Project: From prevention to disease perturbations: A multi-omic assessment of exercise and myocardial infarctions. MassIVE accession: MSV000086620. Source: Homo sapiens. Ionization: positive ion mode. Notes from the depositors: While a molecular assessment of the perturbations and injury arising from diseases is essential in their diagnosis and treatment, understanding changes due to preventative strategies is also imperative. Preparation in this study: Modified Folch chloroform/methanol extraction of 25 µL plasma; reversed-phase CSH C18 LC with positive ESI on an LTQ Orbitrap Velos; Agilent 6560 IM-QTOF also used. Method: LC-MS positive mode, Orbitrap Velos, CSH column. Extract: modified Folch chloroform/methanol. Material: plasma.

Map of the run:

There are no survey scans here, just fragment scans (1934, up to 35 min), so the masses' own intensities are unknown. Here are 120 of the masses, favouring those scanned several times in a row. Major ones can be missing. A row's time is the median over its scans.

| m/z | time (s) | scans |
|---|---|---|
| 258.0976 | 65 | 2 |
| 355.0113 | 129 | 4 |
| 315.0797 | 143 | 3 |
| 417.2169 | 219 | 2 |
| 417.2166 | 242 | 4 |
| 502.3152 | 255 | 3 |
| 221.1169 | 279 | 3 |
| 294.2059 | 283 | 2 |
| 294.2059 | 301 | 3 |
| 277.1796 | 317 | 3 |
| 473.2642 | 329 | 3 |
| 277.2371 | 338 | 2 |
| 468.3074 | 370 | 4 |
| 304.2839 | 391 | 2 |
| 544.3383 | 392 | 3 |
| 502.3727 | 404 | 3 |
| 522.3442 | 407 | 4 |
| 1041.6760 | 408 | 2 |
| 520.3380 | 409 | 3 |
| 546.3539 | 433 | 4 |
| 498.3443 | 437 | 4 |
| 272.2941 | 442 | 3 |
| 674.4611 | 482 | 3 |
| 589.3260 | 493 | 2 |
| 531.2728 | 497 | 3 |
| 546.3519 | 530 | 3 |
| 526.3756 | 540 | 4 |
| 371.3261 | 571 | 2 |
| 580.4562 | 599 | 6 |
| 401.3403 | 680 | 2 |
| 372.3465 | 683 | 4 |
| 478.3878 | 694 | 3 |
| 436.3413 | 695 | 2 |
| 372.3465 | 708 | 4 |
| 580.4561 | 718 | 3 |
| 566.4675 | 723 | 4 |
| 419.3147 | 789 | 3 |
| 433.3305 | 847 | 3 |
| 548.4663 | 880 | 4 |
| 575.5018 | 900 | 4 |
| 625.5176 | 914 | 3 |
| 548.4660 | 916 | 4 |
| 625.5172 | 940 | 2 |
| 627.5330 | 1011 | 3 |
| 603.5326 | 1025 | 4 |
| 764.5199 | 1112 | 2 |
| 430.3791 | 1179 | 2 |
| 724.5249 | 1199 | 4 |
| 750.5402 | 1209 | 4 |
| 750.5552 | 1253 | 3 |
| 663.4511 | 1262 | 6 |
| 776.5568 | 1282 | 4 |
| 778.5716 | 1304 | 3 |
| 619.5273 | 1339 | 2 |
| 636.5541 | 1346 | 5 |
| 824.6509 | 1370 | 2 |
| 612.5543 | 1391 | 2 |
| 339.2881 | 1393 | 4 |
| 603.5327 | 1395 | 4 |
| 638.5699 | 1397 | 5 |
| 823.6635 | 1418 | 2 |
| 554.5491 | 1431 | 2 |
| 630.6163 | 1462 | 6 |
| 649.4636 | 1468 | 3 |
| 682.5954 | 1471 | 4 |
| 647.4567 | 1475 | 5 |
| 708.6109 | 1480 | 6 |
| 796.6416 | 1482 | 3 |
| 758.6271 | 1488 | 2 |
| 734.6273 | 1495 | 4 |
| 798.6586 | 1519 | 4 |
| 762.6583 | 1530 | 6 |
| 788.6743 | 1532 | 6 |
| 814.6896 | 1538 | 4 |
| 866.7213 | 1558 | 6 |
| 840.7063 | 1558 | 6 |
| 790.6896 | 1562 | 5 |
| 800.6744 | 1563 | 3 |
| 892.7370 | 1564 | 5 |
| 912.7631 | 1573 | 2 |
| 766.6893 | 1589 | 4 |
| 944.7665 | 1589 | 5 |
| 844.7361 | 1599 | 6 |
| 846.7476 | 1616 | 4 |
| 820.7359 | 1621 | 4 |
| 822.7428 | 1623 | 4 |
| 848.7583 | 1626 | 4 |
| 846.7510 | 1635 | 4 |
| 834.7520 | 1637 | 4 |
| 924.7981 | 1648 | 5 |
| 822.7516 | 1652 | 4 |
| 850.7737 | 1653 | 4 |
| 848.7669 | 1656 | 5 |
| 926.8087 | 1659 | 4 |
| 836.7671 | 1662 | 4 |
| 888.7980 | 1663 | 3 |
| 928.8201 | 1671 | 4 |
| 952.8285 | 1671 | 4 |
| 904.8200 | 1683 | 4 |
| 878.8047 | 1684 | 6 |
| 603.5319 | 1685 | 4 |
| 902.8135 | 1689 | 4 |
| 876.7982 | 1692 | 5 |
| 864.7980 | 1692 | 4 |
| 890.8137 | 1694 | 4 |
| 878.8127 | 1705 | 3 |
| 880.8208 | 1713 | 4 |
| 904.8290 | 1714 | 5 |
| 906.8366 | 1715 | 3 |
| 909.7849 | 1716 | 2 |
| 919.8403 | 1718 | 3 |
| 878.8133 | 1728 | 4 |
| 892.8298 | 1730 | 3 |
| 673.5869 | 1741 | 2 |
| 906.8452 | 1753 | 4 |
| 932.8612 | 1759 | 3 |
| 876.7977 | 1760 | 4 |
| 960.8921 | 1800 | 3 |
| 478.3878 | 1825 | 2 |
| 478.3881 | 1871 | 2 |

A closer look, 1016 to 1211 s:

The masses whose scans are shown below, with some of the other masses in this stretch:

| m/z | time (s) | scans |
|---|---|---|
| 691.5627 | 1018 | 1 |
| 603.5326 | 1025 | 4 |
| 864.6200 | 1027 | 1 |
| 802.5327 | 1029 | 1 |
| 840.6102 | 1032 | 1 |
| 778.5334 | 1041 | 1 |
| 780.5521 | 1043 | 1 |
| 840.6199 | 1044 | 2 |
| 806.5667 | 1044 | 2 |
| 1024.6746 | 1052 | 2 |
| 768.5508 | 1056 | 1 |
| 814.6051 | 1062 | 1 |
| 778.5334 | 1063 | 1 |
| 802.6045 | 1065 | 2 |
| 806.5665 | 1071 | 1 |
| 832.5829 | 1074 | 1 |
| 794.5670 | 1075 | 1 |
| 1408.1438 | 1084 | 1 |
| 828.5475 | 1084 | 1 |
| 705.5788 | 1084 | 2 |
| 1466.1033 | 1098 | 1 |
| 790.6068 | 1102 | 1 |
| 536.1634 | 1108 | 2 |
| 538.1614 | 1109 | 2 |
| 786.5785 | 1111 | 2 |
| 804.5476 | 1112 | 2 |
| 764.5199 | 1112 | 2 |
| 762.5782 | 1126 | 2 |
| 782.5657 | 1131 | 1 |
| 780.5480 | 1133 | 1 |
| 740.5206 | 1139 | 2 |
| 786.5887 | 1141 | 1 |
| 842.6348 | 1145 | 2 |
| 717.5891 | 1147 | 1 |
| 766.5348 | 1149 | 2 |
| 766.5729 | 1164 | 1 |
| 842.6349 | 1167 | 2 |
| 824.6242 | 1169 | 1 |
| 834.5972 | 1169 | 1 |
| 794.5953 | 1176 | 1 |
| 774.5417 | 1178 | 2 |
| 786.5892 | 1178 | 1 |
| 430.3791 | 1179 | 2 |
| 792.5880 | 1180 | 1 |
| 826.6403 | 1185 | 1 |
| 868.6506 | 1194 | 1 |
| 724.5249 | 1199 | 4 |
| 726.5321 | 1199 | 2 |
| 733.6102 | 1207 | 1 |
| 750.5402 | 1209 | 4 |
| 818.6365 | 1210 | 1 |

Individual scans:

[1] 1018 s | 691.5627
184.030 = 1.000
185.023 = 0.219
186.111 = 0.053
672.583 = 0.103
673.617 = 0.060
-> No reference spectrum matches. Candidate ion formulas, none certain: C46H75O4+ 0.30.

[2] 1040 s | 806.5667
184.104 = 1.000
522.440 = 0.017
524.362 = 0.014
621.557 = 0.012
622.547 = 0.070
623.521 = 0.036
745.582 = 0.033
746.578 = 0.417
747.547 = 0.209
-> Ion formula probably C46H81NO8P+. This scan alone may not settle the call. Some main peaks are unassigned, so the spectrum may be mixed.

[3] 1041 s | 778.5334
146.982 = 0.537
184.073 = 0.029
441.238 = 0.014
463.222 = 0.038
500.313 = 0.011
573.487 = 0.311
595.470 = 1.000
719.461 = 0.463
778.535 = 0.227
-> Ion formula probably C42H78NNaO8P+. Estimated probability 0.51.
Peak assignments:
778.535 C42H78NNaO8P+ precursor
719.461 C39H69NaO8P+ (loss of C3H9N)
146.982 C2H5NaO4P+

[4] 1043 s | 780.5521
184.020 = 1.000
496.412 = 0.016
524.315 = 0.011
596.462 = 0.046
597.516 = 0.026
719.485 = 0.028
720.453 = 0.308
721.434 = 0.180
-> Ion formula probably C44H79NO8P+.

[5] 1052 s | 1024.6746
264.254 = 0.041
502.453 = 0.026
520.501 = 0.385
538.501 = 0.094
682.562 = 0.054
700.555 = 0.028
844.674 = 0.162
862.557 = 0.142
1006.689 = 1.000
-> Ion formula probably C52H98NO18+. This scan alone may not settle the call. Some main peaks are unassigned, so the spectrum may be mixed.

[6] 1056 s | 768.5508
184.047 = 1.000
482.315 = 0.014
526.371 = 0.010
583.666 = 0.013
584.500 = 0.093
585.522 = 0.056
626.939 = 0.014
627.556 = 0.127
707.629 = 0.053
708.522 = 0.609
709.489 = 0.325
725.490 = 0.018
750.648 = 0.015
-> Ion formula probably C43H79NO8P+. This scan alone may not settle the call. Some main peaks are unassigned, so the spectrum may be mixed.

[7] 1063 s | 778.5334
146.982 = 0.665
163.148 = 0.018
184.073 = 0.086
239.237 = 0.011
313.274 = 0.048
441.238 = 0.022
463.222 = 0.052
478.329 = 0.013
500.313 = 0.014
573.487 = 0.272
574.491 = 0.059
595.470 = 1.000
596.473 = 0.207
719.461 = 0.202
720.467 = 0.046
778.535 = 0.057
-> Ion formula probably C42H78NNaO8P+. Estimated probability 0.51.
Peak assignments:
778.535 C42H78NNaO8P+ precursor
719.461 C39H69NaO8P+ (loss of C3H9N)
463.222 C23H37NaO6P+
313.274 C19H37O3+
146.982 C2H5NaO4P+

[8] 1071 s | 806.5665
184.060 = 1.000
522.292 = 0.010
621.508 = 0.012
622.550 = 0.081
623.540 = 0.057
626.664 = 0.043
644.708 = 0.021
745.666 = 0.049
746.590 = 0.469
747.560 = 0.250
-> Ion formula probably C46H81NO8P+. Estimated probability 0.71.
Peak assignments:
623.540 C42H71O3+ (loss of C4H10NO5P)
184.060 C8H10NO4+

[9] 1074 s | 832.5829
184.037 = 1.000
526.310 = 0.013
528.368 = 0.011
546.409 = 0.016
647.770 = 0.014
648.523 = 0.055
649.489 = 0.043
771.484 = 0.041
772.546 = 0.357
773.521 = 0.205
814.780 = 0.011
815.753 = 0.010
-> Likely formula C48H82NO8P ([M+H]+, ion C48H83NO8P+). This scan alone may not settle the call. Estimated probability 0.74.
Peak assignments:
184.037 C4H11NO5P+

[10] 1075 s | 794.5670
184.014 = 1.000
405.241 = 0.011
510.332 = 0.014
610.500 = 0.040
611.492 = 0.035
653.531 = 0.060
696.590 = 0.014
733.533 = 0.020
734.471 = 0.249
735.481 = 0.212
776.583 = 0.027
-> Ion formula probably C45H81NO8P+. This scan alone may not settle the call. Estimated probability 0.79.

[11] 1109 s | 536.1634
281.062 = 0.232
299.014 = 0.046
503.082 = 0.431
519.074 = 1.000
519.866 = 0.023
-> Likely siloxane background ion. This scan alone may not settle the call. Estimated probability 0.93.

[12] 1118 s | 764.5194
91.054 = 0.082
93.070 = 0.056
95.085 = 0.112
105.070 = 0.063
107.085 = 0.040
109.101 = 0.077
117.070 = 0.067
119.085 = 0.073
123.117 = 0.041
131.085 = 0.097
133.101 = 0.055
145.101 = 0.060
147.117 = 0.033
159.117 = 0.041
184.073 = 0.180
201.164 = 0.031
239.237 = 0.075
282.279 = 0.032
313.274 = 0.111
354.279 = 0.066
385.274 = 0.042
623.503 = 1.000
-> Composition C43H75NO8P+; not identified further. Estimated probability 1.00. Class: Glycerophospholipids.
Peak assignments:
623.503 C41H67O4+ (loss of C2H8NO4P)
385.274 C25H37O3+
354.279 C24H36NO+
313.274 C19H37O3+
239.237 C16H31O+
184.073 C5H15NO4P+
159.117 C12H15+
145.101 C11H13+
133.101 C10H13+
131.085 C10H11+
123.117 C9H15+
119.085 C9H11+
117.070 C9H9+
109.101 C8H13+
107.085 C8H11+
105.070 C8H9+
95.085 C7H11+
93.070 C7H9+
91.054 C7H7+

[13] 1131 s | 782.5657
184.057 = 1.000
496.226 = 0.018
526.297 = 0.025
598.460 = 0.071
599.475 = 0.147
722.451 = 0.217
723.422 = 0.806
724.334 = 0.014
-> Ion formula probably C44H81NO8P+.

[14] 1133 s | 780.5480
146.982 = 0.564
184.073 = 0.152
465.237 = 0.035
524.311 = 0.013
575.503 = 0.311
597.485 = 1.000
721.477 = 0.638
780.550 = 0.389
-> Likely formula C42H80NO8P ([M+Na]+, ion C42H80NNaO8P+). Estimated probability 0.83.
Peak assignments:
780.550 C42H80NNaO8P+ precursor
721.477 C39H71NaO8P+ (loss of C3H9N)
575.503 C37H67O4+
146.982 C2H5NaO4P+

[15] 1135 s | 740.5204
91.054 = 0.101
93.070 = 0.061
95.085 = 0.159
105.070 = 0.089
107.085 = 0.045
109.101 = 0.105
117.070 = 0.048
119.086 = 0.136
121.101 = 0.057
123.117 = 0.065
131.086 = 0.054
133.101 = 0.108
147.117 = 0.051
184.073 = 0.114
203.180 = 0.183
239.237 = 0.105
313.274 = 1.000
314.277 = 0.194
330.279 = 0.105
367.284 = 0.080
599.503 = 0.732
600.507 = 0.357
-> Composition C41H75NO8P+; not identified further. Estimated probability 1.00.
Peak assignments:
599.503 C39H67O4+ (loss of C2H8NO4P)
367.284 C22H39O4+
330.279 C22H36NO+
313.274 C19H37O3+
239.237 C16H31O+
203.180 C15H23+
184.073 C5H15NO4P+
147.117 C11H15+
133.101 C10H13+
131.086 C10H11+
123.117 C9H15+
121.101 C9H13+
119.086 C9H11+
117.070 C9H9+
109.101 C8H13+
107.085 C8H11+
105.070 C8H9+
95.085 C7H11+
93.070 C7H9+
91.054 C7H7+

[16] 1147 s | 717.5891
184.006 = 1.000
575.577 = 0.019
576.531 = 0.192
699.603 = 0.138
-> Ion formula probably C40H82N2O6P+. This scan alone may not settle the call.

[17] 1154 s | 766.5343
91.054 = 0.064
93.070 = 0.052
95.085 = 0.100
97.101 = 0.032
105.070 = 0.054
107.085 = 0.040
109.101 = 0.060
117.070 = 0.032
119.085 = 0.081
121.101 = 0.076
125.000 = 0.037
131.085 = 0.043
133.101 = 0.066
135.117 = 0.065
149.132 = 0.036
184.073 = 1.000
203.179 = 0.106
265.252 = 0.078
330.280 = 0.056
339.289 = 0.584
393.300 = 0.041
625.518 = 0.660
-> Composition C43H77NO8P+; not identified further. Estimated probability 1.00.
Peak assignments:
625.518 C41H69O4+ (loss of C2H8NO4P)
393.300 C24H41O4+
339.289 C21H39O3+
330.280 C22H36NO+
265.252 C18H33O+
203.179 C15H23+
184.073 C5H15NO4P+
135.117 C10H15+
133.101 C10H13+
131.085 C10H11+
121.101 C9H13+
119.085 C9H11+
109.101 C8H13+
107.085 C8H11+
105.070 C8H9+
95.085 C7H11+
93.070 C7H9+
91.054 C7H7+

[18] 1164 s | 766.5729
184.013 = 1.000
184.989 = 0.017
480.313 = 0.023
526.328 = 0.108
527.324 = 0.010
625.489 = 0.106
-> Ion formula probably C44H81NO7P+. This scan alone may not settle the call. Estimated probability 0.83.
Peak assignments:
526.328 C28H49NO6P+

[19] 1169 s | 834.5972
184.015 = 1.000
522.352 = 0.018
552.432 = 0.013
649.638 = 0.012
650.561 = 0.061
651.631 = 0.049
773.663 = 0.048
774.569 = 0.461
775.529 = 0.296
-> Ion formula probably C48H85NO8P+. This scan alone may not settle the call. Estimated probability 0.70.
Peak assignments:
775.529 C45H76O8P+ (loss of C3H9N)
650.561 C40H77NO3P+ (loss of C8H8O5)

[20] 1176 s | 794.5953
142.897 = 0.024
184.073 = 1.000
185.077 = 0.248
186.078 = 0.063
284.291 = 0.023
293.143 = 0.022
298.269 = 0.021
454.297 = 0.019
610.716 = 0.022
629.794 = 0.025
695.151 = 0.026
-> A weak lead: PC O-38:6, C46H82NO7P, [M+H]+. What was isolated is the M+2 isotope of that ion. Estimated probability 0.63.

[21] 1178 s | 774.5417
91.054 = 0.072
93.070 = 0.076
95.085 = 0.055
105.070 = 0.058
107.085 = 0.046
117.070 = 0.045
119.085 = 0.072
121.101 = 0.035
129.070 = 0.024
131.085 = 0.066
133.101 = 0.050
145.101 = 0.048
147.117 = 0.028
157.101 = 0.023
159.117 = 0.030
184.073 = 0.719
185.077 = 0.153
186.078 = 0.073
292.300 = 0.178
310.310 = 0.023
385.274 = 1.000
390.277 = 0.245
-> Composition C45H77NO7P+; not identified further. Estimated probability 0.99.
Peak assignments:
390.277 C20H41NO4P+
385.274 C25H37O3+
292.300 C20H38N+
184.073 C5H15NO4P+
145.101 C11H13+
133.101 C10H13+
131.085 C10H11+
119.085 C9H11+
117.070 C9H9+
107.085 C8H11+
105.070 C8H9+
95.085 C7H11+
93.070 C7H9+
91.054 C7H7+

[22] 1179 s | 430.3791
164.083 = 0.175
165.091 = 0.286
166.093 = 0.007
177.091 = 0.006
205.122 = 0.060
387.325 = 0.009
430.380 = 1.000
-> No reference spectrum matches. Candidate ion formulas, none certain: C25H53NO2P+ 0.14.

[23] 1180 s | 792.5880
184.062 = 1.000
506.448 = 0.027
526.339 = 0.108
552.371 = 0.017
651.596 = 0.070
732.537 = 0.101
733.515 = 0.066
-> Ion formula probably C46H83NO7P+. This scan alone may not settle the call.

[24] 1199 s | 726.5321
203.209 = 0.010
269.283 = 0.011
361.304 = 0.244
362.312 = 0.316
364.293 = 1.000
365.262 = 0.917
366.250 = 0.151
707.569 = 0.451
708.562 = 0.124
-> Ion formula probably C41H75NO7P+. What was isolated is the M+2 isotope of that ion.

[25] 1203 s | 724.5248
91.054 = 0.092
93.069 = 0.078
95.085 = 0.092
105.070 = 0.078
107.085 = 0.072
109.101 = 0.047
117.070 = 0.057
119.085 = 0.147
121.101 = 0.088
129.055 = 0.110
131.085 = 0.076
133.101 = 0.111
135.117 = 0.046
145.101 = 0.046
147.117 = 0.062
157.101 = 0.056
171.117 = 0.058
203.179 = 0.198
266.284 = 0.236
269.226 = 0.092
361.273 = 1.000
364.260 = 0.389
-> Composition C41H75NO7P+; not identified further. Estimated probability 1.00. Class: Glycerophospholipids.
Peak assignments:
364.260 C18H39NO4P+
361.273 C23H37O3+
269.226 C20H29+
266.284 C18H36N+
203.179 C15H23+
171.117 C13H15+
157.101 C12H13+
147.117 C11H15+
145.101 C11H13+
135.117 C10H15+
133.101 C10H13+
131.085 C10H11+
129.055 C6H9O3+
121.101 C9H13+
119.085 C9H11+
117.070 C9H9+
109.101 C8H13+
107.085 C8H11+
105.070 C8H9+
95.085 C7H11+
93.069 C7H9+
91.054 C7H7+

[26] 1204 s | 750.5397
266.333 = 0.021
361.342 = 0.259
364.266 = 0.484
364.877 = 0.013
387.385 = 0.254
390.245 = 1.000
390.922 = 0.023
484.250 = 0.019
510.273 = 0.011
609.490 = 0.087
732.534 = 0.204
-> Ion formula probably C43H77NO7P+. Estimated probability 0.62.
Peak assignments:
732.534 C43H75NO6P+ (loss of H2O)
609.490 C40H65O4+
387.385 C27H49N+•

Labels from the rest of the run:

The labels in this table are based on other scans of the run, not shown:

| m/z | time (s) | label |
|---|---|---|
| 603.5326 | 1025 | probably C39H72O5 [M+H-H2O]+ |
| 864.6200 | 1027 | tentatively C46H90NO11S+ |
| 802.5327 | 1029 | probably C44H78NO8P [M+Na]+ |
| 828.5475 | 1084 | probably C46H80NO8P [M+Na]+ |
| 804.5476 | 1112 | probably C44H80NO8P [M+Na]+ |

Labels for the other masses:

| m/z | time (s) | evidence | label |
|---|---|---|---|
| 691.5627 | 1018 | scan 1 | unknown |
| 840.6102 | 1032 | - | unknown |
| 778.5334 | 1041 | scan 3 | tentatively C42H78NNaO8P+ |
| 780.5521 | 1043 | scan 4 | tentatively C44H79NO8P+ |
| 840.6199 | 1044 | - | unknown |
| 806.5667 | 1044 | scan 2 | tentatively C46H81NO8P+ (the spectrum may be mixed) |
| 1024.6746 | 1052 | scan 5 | tentatively C52H98NO18+ (the spectrum may be mixed) |
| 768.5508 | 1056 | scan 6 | tentatively C43H79NO8P+ (the spectrum may be mixed) |
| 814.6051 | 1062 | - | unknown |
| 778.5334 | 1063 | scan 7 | tentatively C42H78NNaO8P+ |
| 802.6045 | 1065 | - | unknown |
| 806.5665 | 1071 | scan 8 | tentatively C46H81NO8P+ |
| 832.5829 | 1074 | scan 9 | probably C48H82NO8P [M+H]+ |
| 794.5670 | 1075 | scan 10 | tentatively C45H81NO8P+ |
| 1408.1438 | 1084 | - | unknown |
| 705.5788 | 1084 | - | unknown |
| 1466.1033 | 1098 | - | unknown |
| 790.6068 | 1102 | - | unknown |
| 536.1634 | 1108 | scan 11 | probably a siloxane background ion |
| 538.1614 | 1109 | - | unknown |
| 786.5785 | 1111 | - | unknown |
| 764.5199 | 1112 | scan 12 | C43H75NO8P+ |
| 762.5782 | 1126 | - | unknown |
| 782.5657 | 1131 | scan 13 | tentatively C44H81NO8P+ |
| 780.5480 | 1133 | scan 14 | probably C42H80NO8P [M+Na]+ |
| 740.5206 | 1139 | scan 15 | C41H75NO8P+ |
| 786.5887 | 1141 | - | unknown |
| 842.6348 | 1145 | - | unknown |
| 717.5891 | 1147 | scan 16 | tentatively C40H82N2O6P+ |
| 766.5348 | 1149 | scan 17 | C43H77NO8P+ |
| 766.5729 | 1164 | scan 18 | tentatively C44H81NO7P+ |
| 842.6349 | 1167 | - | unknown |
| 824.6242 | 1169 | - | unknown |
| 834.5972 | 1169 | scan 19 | tentatively C48H85NO8P+ |
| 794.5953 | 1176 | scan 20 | perhaps an isotope peak of C46H83NO7P+ |
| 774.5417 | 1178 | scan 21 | C45H77NO7P+ |
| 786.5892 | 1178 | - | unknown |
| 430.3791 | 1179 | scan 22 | unknown |
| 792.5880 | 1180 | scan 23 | tentatively C46H83NO7P+ |
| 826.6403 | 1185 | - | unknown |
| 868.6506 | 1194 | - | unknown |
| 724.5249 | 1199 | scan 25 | C41H75NO7P+ |
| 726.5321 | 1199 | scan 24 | perhaps an isotope peak of C41H75NO7P+ |
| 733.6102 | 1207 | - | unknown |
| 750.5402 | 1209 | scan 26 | tentatively C43H77NO7P+ |
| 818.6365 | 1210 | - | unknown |